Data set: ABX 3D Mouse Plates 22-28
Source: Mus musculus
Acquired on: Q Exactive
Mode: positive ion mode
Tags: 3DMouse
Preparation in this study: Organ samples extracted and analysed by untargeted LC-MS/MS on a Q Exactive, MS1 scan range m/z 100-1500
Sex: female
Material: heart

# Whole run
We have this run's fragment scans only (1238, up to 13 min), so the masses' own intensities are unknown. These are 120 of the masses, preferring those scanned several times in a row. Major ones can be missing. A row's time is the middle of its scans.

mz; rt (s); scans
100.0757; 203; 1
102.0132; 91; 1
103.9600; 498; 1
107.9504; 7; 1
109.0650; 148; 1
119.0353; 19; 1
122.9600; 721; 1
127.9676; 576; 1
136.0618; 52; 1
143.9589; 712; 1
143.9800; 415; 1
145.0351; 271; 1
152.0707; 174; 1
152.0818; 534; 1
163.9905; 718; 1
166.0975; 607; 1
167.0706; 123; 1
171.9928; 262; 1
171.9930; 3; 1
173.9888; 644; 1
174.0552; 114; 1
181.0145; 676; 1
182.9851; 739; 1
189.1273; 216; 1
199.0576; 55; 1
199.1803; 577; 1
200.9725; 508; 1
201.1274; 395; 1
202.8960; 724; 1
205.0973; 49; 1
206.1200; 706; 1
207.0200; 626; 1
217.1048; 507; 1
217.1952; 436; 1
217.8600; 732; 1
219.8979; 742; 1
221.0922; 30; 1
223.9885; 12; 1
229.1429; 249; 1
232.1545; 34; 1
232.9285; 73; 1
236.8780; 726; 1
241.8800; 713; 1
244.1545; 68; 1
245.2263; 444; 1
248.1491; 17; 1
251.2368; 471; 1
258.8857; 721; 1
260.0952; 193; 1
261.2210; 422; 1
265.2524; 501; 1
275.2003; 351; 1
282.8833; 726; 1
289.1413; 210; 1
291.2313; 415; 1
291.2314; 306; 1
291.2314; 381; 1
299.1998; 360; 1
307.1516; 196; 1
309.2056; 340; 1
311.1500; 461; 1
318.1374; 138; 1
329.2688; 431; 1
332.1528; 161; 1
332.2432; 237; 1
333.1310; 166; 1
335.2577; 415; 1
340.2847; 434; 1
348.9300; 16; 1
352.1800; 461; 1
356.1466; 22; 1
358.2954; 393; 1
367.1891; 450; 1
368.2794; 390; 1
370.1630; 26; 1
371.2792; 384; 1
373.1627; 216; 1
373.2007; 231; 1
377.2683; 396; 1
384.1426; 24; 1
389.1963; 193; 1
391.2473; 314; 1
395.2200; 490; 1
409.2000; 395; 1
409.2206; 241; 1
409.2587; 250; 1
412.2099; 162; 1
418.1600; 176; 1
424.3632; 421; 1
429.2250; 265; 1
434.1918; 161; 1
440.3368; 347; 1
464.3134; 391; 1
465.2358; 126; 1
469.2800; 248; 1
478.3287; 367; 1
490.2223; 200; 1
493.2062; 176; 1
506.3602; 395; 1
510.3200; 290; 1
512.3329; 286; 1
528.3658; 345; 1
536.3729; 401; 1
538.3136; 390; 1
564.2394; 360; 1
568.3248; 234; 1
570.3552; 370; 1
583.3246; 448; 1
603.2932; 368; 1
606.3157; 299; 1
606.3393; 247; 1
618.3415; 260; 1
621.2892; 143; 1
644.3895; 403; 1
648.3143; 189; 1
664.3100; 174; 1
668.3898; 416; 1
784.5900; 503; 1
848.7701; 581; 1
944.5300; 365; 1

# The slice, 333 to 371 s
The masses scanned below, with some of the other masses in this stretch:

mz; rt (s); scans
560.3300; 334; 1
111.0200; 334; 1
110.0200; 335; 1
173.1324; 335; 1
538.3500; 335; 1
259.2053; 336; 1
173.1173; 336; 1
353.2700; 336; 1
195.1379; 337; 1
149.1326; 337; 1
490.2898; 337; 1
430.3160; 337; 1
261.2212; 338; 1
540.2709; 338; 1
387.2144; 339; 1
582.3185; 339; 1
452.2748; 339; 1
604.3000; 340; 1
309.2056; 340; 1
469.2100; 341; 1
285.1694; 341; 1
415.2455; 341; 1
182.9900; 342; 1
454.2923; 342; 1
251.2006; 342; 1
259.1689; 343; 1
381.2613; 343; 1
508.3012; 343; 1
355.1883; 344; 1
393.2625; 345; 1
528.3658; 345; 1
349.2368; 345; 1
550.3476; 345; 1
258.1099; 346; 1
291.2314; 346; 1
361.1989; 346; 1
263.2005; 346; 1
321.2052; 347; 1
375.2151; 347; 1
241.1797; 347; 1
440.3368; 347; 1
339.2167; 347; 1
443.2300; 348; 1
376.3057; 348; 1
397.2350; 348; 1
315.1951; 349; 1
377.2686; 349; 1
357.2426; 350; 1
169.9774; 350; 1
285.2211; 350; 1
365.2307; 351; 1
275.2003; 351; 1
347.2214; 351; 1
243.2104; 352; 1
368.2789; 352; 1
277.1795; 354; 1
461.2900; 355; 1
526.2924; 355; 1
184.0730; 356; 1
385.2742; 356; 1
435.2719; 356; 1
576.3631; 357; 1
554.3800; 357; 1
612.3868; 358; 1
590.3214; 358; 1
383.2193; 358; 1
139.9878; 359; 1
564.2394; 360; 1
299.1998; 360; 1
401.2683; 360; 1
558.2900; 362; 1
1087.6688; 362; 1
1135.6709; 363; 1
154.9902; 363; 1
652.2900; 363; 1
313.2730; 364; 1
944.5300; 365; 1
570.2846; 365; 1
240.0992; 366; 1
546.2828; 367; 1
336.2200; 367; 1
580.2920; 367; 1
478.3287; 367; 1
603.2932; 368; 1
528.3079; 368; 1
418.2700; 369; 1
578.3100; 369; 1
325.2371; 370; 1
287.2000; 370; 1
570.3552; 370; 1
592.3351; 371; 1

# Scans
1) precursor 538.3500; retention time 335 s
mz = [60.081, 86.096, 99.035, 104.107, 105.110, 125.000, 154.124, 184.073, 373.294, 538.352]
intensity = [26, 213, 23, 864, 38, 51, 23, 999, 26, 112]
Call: [M+H]+ of LPC 18:1;O, C26H52NO8P. Estimated probability 0.91.
Fragment ions:
- 538.352 = C26H53NO8P+ precursor
- 184.073 = C5H15NO4P+
- 125.000 = C2H6O4P+
- 104.107 = C5H14NO+
- 86.096 = C5H12N+

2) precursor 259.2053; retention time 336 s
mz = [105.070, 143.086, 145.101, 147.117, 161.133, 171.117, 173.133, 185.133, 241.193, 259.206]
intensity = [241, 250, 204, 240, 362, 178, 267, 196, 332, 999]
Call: The ion is C18H27O+. Estimated probability 1.00.
Fragment ions:
- 259.206 = C18H27O+ precursor
- 185.133 = C14H17+ (C4H10O lost)
- 173.133 = C13H17+ (C5H10O lost)
- 171.117 = C13H15+ (C5H12O lost)
- 161.133 = C12H17+ (C6H10O lost)
- 147.117 = C11H15+ (C7H12O lost)
- 145.101 = C11H13+ (C7H14O lost)
- 143.086 = C11H11+ (C7H16O lost)
- 105.070 = C8H9+ (C10H18O lost)

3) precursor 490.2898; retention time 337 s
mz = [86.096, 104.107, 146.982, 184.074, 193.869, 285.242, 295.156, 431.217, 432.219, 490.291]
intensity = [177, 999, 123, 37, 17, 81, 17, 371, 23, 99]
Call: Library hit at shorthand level: LPC 14:0 | C22H46NO7P | [M+Na]+.
Fragment ions:
- 490.291 = C22H46NNaO7P+ precursor
- 431.217 = C19H37NaO7P+ (C3H9N lost)
- 285.242 = C17H33O3+
- 146.982 = C2H5NaO4P+
- 104.107 = C5H14NO+
- 86.096 = C5H12N+

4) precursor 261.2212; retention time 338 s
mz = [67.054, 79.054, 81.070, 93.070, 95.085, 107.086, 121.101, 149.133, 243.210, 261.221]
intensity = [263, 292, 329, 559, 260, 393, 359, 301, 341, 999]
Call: The ion is C18H29O+. Estimated probability 1.00.
Fragment ions:
- 261.221 = C18H29O+ precursor
- 243.210 = C18H27+ (H2O lost)
- 149.133 = C11H17+ (C7H12O lost)
- 121.101 = C9H13+ (C9H16O lost)
- 107.086 = C8H11+ (C10H18O lost)
- 95.085 = C7H11+ (C11H18O lost)
- 93.070 = C7H9+ (C11H20O lost)
- 81.070 = C6H9+ (C12H20O lost)
- 79.054 = C6H7+ (C12H22O lost)
- 67.054 = C5H7+ (C13H22O lost)

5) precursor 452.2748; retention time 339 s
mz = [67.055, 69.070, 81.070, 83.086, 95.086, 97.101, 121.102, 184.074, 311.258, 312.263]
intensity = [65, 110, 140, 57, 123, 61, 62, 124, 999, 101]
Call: The ion is C21H43NO7P+. Estimated probability 1.00.
Fragment ions:
- 311.258 = C19H35O3+ (C2H8NO4P lost)
- 184.074 = C5H15NO4P+
- 121.102 = C9H13+
- 97.101 = C7H13+
- 95.086 = C7H11+
- 83.086 = C6H11+
- 81.070 = C6H9+
- 69.070 = C5H9+
- 67.055 = C5H7+

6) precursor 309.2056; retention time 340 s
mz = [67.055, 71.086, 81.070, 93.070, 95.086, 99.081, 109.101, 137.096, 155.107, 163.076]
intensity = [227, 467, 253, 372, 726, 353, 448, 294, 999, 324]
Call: The ion is C18H29O4+. Estimated probability 0.99.
Fragment ions:
- 163.076 = C10H11O2+ (C8H18O2 lost)
- 155.107 = C9H15O2+ (C9H14O2 lost)
- 137.096 = C9H13O+ (C9H16O3 lost)
- 109.101 = C8H13+
- 99.081 = C6H11O+
- 95.086 = C7H11+
- 93.070 = C7H9+
- 81.070 = C6H9+
- 71.086 = C5H11+
- 67.055 = C5H7+

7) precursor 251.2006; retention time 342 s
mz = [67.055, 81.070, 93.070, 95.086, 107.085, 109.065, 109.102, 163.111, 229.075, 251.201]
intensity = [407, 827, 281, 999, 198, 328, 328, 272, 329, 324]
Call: The ion is C16H27O2+. Estimated probability 1.00.
Fragment ions:
- 251.201 = C16H27O2+ precursor
- 163.111 = C11H15O+ (C5H12O lost)
- 109.102 = C8H13+ (C8H14O2 lost)
- 109.065 = C7H9O+ (C9H18O lost)
- 107.085 = C8H11+ (C8H16O2 lost)
- 95.086 = C7H11+ (C9H16O2 lost)
- 93.070 = C7H9+ (C9H18O2 lost)
- 81.070 = C6H9+ (C10H18O2 lost)
- 67.055 = C5H7+ (C11H20O2 lost)

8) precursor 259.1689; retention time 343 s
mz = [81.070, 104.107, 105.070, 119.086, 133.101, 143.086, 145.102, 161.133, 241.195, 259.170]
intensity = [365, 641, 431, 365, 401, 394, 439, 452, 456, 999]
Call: The ion is C17H23O2+. Estimated probability 1.00.
Fragment ions:
- 259.170 = C17H23O2+ precursor
- 161.133 = C12H17+ (C5H6O2 lost)
- 145.102 = C11H13+ (C6H10O2 lost)
- 143.086 = C11H11+ (C6H12O2 lost)
- 133.101 = C10H13+ (C7H10O2 lost)
- 119.086 = C9H11+ (C8H12O2 lost)
- 105.070 = C8H9+ (C9H14O2 lost)
- 81.070 = C6H9+ (C11H14O2 lost)

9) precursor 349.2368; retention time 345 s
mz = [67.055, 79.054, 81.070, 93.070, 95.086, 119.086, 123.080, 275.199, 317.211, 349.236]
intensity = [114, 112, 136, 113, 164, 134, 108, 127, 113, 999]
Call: The ion is C21H33O4+. Estimated probability 1.00.
Fragment ions:
- 349.236 = C21H33O4+ precursor
- 317.211 = C20H29O3+ (CH4O lost)
- 123.080 = C8H11O+
- 119.086 = C9H11+
- 95.086 = C7H11+
- 93.070 = C7H9+
- 81.070 = C6H9+
- 79.054 = C6H7+
- 67.055 = C5H7+
Ranked candidates for C21H34O5 [M+H-H2O]+:
- CCC=CCC1C(=O)C=CC1CCCCCCCC(=O)OCC(O)CO 29%
- not listed 71%

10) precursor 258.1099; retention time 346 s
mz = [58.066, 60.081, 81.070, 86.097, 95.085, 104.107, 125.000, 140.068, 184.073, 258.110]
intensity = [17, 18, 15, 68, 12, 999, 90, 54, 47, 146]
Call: Glycero-3-phosphocholine, C8H21NO6P, [M]+, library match (level 2). SMILES C[N+](C)(C)CCOP(=O)(O)OCC(O)CO.
Fragment ions:
- 258.110 = C8H21NO6P+ precursor
- 184.073 = C5H15NO4P+ (C3H6O2 lost)
- 125.000 = C2H6O4P+ (C6H15NO2 lost)
- 104.107 = C5H14NO+ (C3H7O5P lost)
- 86.097 = C5H12N+ (C3H9O6P lost)
- 60.081 = C3H10N+ (C5H11O6P lost)

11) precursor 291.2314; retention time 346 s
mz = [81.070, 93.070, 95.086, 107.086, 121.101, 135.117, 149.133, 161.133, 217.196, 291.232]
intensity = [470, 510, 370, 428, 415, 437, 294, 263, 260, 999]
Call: The ion is C19H31O2+. Estimated probability 1.00.
Fragment ions:
- 291.232 = C19H31O2+ precursor
- 217.196 = C16H25+ (C3H6O2 lost)
- 161.133 = C12H17+ (C7H14O2 lost)
- 149.133 = C11H17+ (C8H14O2 lost)
- 135.117 = C10H15+ (C9H16O2 lost)
- 121.101 = C9H13+ (C10H18O2 lost)
- 107.086 = C8H11+ (C11H20O2 lost)
- 95.086 = C7H11+ (C12H20O2 lost)
- 93.070 = C7H9+ (C12H22O2 lost)
- 81.070 = C6H9+

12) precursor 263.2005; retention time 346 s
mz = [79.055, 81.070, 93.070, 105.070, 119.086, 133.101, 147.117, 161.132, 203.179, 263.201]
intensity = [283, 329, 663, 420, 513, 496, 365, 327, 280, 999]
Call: The ion is C17H27O2+. Estimated probability 1.00.
Fragment ions:
- 263.201 = C17H27O2+ precursor
- 203.179 = C15H23+ (C2H4O2 lost)
- 161.132 = C12H17+ (C5H10O2 lost)
- 147.117 = C11H15+ (C6H12O2 lost)
- 133.101 = C10H13+ (C7H14O2 lost)
- 119.086 = C9H11+ (C8H16O2 lost)
- 105.070 = C8H9+ (C9H18O2 lost)
- 93.070 = C7H9+ (C10H18O2 lost)
- 81.070 = C6H9+ (C11H18O2 lost)
- 79.055 = C6H7+ (C11H20O2 lost)

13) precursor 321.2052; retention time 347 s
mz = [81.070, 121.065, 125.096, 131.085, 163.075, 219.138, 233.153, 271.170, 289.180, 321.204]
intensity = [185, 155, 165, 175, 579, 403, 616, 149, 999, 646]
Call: Formula candidates: C19H29O4+, score 0.65. Top candidate: [M+H]+ of C19H28O4. Assuming C19H29O4+: assigned product ions: 289.180 C18H25O3+, 271.170 C18H23O2+, 233.153 C15H21O2+, 219.138 C14H19O2+, 163.075 C10H11O2+, 131.085 C10H11+, 125.096 C8H13O+, 121.065 C8H9O+, 81.070 C6H9+. Mass differences fit CH4O to 289.180.

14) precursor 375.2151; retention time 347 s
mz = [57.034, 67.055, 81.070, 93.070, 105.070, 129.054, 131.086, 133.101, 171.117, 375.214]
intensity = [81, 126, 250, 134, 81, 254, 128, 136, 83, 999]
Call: Likely formula C20H32O5 ([M+Na]+, ion C20H32NaO5+). This scan alone may not settle the call. Estimated probability 0.81.
Fragment ions:
- 375.214 = C20H32NaO5+ precursor
- 171.117 = C13H15+
- 133.101 = C10H13+
- 131.086 = C10H11+
- 129.054 = C6H9O3+
- 105.070 = C8H9+
- 93.070 = C7H9+
- 81.070 = C6H9+
- 67.055 = C5H7+
- 57.034 = C3H5O+
Ranked candidates for C20H32O5 [M+Na]+:
- Thromboxane A2, CCCCCC(O)C=CC1OC2CC(O2)C1CC=CCCCC(=O)O 49%
- not listed 51%

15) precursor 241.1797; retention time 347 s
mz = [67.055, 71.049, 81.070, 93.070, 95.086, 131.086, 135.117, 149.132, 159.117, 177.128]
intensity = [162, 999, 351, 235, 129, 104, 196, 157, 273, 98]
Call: Likely formula C14H24O3 ([M+H]+, ion C14H25O3+). Estimated probability 0.86.
Fragment ions:
- 177.128 = C12H17O+
- 159.117 = C12H15+
- 149.132 = C11H17+ (C3H8O3 lost)
- 135.117 = C10H15+ (C4H10O3 lost)
- 131.086 = C10H11+
- 95.086 = C7H11+ (C7H14O3 lost)
- 93.070 = C7H9+ (C7H16O3 lost)
- 81.070 = C6H9+ (C8H16O3 lost)
- 71.049 = C4H7O+ (C10H18O2 lost)
- 67.055 = C5H7+ (C9H18O3 lost)
Ranked candidates for C14H24O3 [M+H]+:
- methyl 12-methoxydodeca-9,11-dienoate, COC=CC=CCCCCCCCC(=O)OC 21%
- not listed 79%

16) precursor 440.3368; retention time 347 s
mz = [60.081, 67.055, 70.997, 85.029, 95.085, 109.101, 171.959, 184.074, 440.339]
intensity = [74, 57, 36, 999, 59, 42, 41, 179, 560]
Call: acylcarnitine; CAR 18:2;O; C25H45NO5; [M+H]+.
Fragment ions:
- 440.339 = C25H46NO5+ precursor
- 109.101 = C8H13+
- 95.085 = C7H11+
- 85.029 = C4H5O2+
- 67.055 = C5H7+
- 60.081 = C3H10N+

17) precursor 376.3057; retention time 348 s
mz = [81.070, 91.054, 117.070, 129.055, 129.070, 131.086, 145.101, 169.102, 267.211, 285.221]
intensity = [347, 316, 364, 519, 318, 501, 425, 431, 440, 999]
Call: Tentative composition C20H42NO5+. This ion alone may not settle the call. Estimated probability 0.68.
Fragment ions:
- 169.102 = C13H13+
- 145.101 = C11H13+
- 131.086 = C10H11+
- 129.070 = C10H9+
- 129.055 = C6H9O3+
- 117.070 = C9H9+
- 91.054 = C7H7+
- 81.070 = C6H9+

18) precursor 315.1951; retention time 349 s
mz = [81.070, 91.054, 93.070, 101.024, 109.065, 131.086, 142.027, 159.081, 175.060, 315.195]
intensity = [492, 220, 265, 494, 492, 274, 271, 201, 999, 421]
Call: The ion is C20H27O3+. Estimated probability 0.99.
Fragment ions:
- 315.195 = C20H27O3+ precursor
- 159.081 = C11H11O+ (C9H16O2 lost)
- 131.086 = C10H11+ (C10H16O3 lost)
- 109.065 = C7H9O+
- 101.024 = C4H5O3+
- 93.070 = C7H9+
- 91.054 = C7H7+
- 81.070 = C6H9+

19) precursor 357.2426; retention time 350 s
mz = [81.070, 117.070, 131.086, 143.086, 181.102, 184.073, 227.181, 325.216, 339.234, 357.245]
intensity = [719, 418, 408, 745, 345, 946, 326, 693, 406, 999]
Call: Mass differences fit CH4O to 325.216. By mass alone: 143.086 C11H11+, 131.086 C10H11+, 117.070 C9H9+, 81.070 C6H9+.

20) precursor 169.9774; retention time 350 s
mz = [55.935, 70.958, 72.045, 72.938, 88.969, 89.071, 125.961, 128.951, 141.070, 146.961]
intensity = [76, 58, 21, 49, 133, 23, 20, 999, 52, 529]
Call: Reads as inorganic or metal-containing ion. Estimated probability 0.80.

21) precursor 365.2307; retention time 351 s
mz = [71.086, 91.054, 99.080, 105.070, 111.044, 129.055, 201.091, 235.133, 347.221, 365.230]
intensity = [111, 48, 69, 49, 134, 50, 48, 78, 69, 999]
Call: Mass differences fit H2O to 347.221. By mass alone: 129.055 C6H9O3+, 111.044 C6H7O2+, 105.070 C8H9+, 99.080 C6H11O+, 91.054 C7H7+, 71.086 C5H11+.

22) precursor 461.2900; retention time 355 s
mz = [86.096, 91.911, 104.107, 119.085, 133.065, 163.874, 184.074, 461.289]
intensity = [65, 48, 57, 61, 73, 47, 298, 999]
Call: By mass alone: 119.085 C9H11+, 104.107 C5H14NO+, 86.096 C5H12N+.

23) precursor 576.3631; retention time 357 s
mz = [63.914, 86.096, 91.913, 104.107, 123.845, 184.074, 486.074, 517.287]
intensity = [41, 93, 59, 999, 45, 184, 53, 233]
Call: Tentatively the lipid LPC 19:0;O (C27H56NO8P, [M+Na]+). This ion alone may not settle the call. Estimated probability 0.70.
Fragment ions:
- 104.107 = C5H14NO+
- 86.096 = C5H12N+

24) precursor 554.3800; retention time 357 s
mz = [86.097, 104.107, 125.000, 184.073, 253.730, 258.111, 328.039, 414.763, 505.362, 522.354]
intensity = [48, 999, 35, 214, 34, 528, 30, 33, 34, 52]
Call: Appears at about the same time as scan 23, and the two masses fit one molecule, C27H56NO8P, as [M+Na]+ there and [M+H]+ here. Tentatively the lipid LPC 19:0;O (C27H56NO8P, [M+H]+). Estimated probability 0.75.
Fragment ions:
- 522.354 = C26H53NO7P+ (CH4O lost)
- 258.111 = C8H21NO6P+
- 184.073 = C5H15NO4P+
- 104.107 = C5H14NO+
- 86.097 = C5H12N+

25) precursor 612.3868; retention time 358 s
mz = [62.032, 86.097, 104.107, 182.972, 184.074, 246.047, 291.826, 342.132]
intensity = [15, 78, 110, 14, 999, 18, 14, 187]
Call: Formula candidates: C29H59NO10P+, score 0.60; C34H55NNaO7+, score 0.11. Top candidate: [M+H]+ of C29H58NO10P. Assuming C29H59NO10P+: peaks explained: 342.132 C12H25NO8P+, 184.074 C5H15NO4P+, 104.107 C5H14NO+, 86.097 C5H12N+.

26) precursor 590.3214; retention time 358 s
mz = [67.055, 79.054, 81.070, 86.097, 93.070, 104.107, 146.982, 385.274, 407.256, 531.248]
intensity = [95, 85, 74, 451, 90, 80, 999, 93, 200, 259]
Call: Tentatively the lipid LPC 22:6 (C30H50NO7P, [M+Na]+). Estimated probability 0.60.
Fragment ions:
- 531.248 = C27H41NaO7P+ (C3H9N lost)
- 385.274 = C25H37O3+
- 146.982 = C2H5NaO4P+
- 104.107 = C5H14NO+
- 93.070 = C7H9+
- 86.097 = C5H12N+
- 81.070 = C6H9+
- 79.054 = C6H7+
- 67.055 = C5H7+

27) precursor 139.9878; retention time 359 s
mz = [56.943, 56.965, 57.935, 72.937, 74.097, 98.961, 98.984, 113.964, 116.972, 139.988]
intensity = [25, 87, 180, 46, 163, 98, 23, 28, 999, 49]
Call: Reads as inorganic or metal-containing ion. Estimated probability 0.80.

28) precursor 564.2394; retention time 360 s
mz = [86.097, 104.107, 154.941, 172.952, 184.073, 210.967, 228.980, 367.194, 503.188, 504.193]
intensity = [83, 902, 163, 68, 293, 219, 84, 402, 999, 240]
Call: By mass alone: 104.107 C5H14NO+, 86.097 C5H12N+.

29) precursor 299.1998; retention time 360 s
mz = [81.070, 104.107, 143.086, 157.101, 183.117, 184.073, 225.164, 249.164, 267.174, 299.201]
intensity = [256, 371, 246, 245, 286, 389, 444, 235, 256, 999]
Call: Mass differences fit CH4O to 267.174. By mass alone: 157.101 C12H13+, 143.086 C11H11+, 104.107 C5H14NO+, 81.070 C6H9+.

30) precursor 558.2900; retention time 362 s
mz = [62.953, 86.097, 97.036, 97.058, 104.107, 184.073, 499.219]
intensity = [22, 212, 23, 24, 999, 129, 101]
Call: Formula candidates: C27H44NO11+, score 0.56. By mass alone: 104.107 C5H14NO+, 86.097 C5H12N+.

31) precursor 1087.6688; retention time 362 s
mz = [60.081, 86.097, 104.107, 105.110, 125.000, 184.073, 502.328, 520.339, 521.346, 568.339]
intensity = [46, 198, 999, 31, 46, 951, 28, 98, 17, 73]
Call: Tentative composition C56H101N2O14P2+. Estimated probability 0.59.
Fragment ions:
- 184.073 = C5H15NO4P+
- 125.000 = C2H6O4P+
- 104.107 = C5H14NO+
- 86.097 = C5H12N+
- 60.081 = C3H10N+

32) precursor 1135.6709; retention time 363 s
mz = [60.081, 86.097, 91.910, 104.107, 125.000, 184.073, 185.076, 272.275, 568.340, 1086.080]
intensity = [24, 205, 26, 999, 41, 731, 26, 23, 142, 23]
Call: Tentative composition C60H101N2O14P2+. This scan alone may not settle the call. Estimated probability 0.80.
Fragment ions:
- 184.073 = C5H15NO4P+
- 125.000 = C2H6O4P+
- 104.107 = C5H14NO+
- 86.097 = C5H12N+

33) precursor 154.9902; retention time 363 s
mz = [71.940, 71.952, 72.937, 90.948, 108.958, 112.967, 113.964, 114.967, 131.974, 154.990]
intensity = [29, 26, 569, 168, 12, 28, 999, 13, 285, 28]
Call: Reads as inorganic or metal-containing ion. Estimated probability 0.80.

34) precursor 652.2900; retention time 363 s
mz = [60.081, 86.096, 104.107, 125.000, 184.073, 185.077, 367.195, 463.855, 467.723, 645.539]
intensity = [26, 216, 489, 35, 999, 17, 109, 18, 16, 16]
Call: By mass alone: 104.107 C5H14NO+, 86.096 C5H12N+.

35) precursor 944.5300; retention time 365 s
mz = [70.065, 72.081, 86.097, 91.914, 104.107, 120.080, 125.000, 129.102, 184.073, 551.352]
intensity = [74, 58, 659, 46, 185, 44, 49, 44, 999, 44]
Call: By mass alone: 104.107 C5H14NO+, 86.097 C5H12N+, 72.081 C4H10N+, 70.065 C4H8N+.

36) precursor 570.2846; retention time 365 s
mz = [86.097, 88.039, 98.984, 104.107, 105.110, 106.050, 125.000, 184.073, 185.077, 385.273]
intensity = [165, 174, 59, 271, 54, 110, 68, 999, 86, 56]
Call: Tentatively the lipid LPS 22:6 (C28H44NO9P, [M+H]+). This scan alone may not settle the call. Estimated probability 0.52.
Fragment ions:
- 385.273 = C25H37O3+ (C3H8NO6P lost)
- 184.073 = C5H15NO4P+
- 125.000 = C2H6O4P+
- 106.050 = C3H8NO3+
- 104.107 = C5H14NO+
- 98.984 = H4O4P+
- 88.039 = C3H6NO2+
- 86.097 = C5H12N+

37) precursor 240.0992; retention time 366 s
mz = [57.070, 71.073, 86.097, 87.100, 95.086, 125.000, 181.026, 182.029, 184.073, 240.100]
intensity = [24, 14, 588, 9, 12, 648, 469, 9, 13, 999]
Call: Tentatively C[N+](C)(C)CCOP(=O)(O)OCCC=O or a related isomer (C8H19NO5P, [M]+). Estimated probability 0.50.
Fragment ions:
- 240.100 = C8H19NO5P+ precursor
- 181.026 = C5H10O5P+ (C3H9N lost)
- 125.000 = C2H6O4P+ (C6H13NO lost)
- 86.097 = C5H12N+ (C3H7O5P lost)

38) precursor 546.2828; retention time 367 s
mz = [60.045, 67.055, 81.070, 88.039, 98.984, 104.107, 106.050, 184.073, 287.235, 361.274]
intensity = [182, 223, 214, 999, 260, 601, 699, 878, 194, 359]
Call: Tentatively the lipid LPS 20:4 (C26H44NO9P, [M+H]+). Estimated probability 0.62.
Fragment ions:
- 361.274 = C23H37O3+ (C3H8NO6P lost)
- 184.073 = C5H15NO4P+
- 106.050 = C3H8NO3+
- 104.107 = C5H14NO+
- 98.984 = H4O4P+
- 88.039 = C3H6NO2+
- 81.070 = C6H9+
- 67.055 = C5H7+
- 60.045 = C2H6NO+

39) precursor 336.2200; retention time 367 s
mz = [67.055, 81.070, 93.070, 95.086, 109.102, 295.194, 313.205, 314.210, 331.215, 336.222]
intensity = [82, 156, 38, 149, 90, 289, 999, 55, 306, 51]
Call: By mass alone: 109.102 C8H13+, 95.086 C7H11+, 81.070 C6H9+, 67.055 C5H7+.

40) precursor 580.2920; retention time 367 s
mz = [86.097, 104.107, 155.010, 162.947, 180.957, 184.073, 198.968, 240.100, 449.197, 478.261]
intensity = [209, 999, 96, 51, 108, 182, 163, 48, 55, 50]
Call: By mass alone: 104.107 C5H14NO+, 86.097 C5H12N+.

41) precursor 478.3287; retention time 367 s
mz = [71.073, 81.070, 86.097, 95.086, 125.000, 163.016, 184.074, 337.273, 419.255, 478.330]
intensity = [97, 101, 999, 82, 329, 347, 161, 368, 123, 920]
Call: Likely the lipid LPC 16:0 (C24H50NO7P, [M+H-H2O]+). Estimated probability 0.80.
Fragment ions:
- 478.330 = C24H49NO6P+ precursor
- 419.255 = C21H40O6P+ (C3H9N lost)
- 337.273 = C21H37O3+
- 184.074 = C5H15NO4P+
- 163.016 = C5H8O4P+
- 125.000 = C2H6O4P+
- 95.086 = C7H11+
- 86.097 = C5H12N+
- 81.070 = C6H9+

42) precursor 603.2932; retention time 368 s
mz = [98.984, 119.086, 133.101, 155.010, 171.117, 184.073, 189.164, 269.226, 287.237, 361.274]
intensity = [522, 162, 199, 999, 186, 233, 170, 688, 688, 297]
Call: Tentative composition C29H48O11P+. Estimated probability 0.69.
Fragment ions:
- 361.274 = C23H37O3+
- 287.237 = C20H31O+
- 269.226 = C20H29+
- 189.164 = C14H21+
- 171.117 = C13H15+
- 155.010 = C3H8O5P+
- 133.101 = C10H13+
- 119.086 = C9H11+
- 98.984 = H4O4P+

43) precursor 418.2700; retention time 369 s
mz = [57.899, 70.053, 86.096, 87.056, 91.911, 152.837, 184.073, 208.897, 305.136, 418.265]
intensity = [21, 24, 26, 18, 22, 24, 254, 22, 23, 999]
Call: Formula candidates: C23H36N3O4+, score 0.40. By mass alone: 87.056 C3H7N2O+, 86.096 C5H12N+.

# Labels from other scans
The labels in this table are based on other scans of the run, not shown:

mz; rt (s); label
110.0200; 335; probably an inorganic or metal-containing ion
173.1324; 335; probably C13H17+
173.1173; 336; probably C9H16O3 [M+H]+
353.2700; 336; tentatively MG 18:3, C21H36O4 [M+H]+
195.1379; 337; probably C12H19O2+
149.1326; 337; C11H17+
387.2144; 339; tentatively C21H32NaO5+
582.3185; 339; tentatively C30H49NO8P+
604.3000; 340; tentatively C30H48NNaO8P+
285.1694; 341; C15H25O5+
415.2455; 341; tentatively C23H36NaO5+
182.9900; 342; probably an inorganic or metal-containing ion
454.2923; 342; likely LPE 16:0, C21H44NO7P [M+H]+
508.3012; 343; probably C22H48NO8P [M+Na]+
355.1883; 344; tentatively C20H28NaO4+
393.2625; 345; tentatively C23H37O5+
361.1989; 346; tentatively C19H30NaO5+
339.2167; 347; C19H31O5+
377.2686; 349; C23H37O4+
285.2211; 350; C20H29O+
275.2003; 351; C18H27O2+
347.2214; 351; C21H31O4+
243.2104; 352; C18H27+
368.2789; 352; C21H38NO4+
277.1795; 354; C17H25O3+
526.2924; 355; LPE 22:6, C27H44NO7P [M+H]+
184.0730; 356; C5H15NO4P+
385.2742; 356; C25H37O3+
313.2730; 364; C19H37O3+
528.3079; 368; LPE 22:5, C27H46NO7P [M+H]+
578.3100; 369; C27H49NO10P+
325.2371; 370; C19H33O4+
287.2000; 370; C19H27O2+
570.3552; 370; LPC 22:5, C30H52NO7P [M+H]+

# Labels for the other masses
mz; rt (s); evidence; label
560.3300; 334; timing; probably [M+Na]+ of the molecule that gives 538.3500 (LPC 18:1;O)
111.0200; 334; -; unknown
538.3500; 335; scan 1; LPC 18:1;O, C26H52NO8P [M+H]+
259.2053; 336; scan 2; C18H27O+
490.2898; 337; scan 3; putatively LPC 14:0, C22H46NO7P [M+Na]+
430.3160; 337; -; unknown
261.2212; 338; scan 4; C18H29O+
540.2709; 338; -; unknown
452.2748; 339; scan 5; C21H43NO7P+
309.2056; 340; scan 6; C18H29O4+
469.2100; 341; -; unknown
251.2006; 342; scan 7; C16H27O2+
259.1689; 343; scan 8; C17H23O2+
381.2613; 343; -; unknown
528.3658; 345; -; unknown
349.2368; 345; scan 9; C21H33O4+
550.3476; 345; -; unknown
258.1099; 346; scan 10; putatively Glycero-3-phosphocholine, C8H21NO6P [M]+
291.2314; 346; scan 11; C19H31O2+
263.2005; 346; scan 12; C17H27O2+
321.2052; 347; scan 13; unknown
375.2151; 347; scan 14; probably C20H32O5 [M+Na]+
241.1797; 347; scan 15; probably C14H24O3 [M+H]+
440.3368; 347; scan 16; CAR 18:2;O, C25H45NO5 [M+H]+
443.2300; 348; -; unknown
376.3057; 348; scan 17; tentatively C20H42NO5+
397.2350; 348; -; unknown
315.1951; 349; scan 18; C20H27O3+
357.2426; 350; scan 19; unknown
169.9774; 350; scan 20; probably an inorganic or metal-containing ion
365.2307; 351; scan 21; unknown
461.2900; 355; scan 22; unknown
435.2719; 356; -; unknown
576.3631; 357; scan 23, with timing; probably [M+Na]+ of the molecule that gives 554.3800 (tentatively LPC 19:0;O)
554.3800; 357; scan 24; tentatively LPC 19:0;O, C27H56NO8P [M+H]+
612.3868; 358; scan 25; unknown
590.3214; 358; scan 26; tentatively LPC 22:6, C30H50NO7P [M+Na]+
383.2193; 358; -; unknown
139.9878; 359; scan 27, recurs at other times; probably an inorganic or metal-containing ion (perhaps background, or a peak's tail)
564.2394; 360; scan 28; unknown
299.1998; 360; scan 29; unknown
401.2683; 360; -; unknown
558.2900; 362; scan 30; unknown
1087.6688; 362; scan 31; tentatively C56H101N2O14P2+
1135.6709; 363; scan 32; tentatively C60H101N2O14P2+
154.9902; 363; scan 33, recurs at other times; probably an inorganic or metal-containing ion (perhaps background, or a peak's tail)
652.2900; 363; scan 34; unknown
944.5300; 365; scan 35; unknown
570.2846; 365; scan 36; tentatively LPS 22:6, C28H44NO9P [M+H]+
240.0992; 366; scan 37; tentatively C[N+](C)(C)CCOP(=O)(O)OCCC=O or an isomer, C8H19NO5P [M]+
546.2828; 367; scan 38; tentatively LPS 20:4, C26H44NO9P [M+H]+
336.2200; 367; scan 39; unknown
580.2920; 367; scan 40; unknown
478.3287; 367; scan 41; likely LPC 16:0, C24H50NO7P [M+H-H2O]+
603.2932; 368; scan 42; tentatively C29H48O11P+
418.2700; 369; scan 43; unknown
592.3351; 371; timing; probably [M+Na]+ of the molecule that gives 570.3552 (LPC 22:5)

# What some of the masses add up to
- At 335 s, 2 masses probably come from one molecule, LPC 18:1;O (C26H52NO8P): 538.3500 [M+H]+ and 560.3300 [M+Na]+.
- At 357 s, 2 masses probably come from one molecule, tentatively LPC 19:0;O (C27H56NO8P): 554.3800 [M+H]+ and 576.3631 [M+Na]+.
- At 370 s, 2 masses probably come from one molecule, LPC 22:5 (C30H52NO7P): 570.3552 [M+H]+ and 592.3351 [M+Na]+.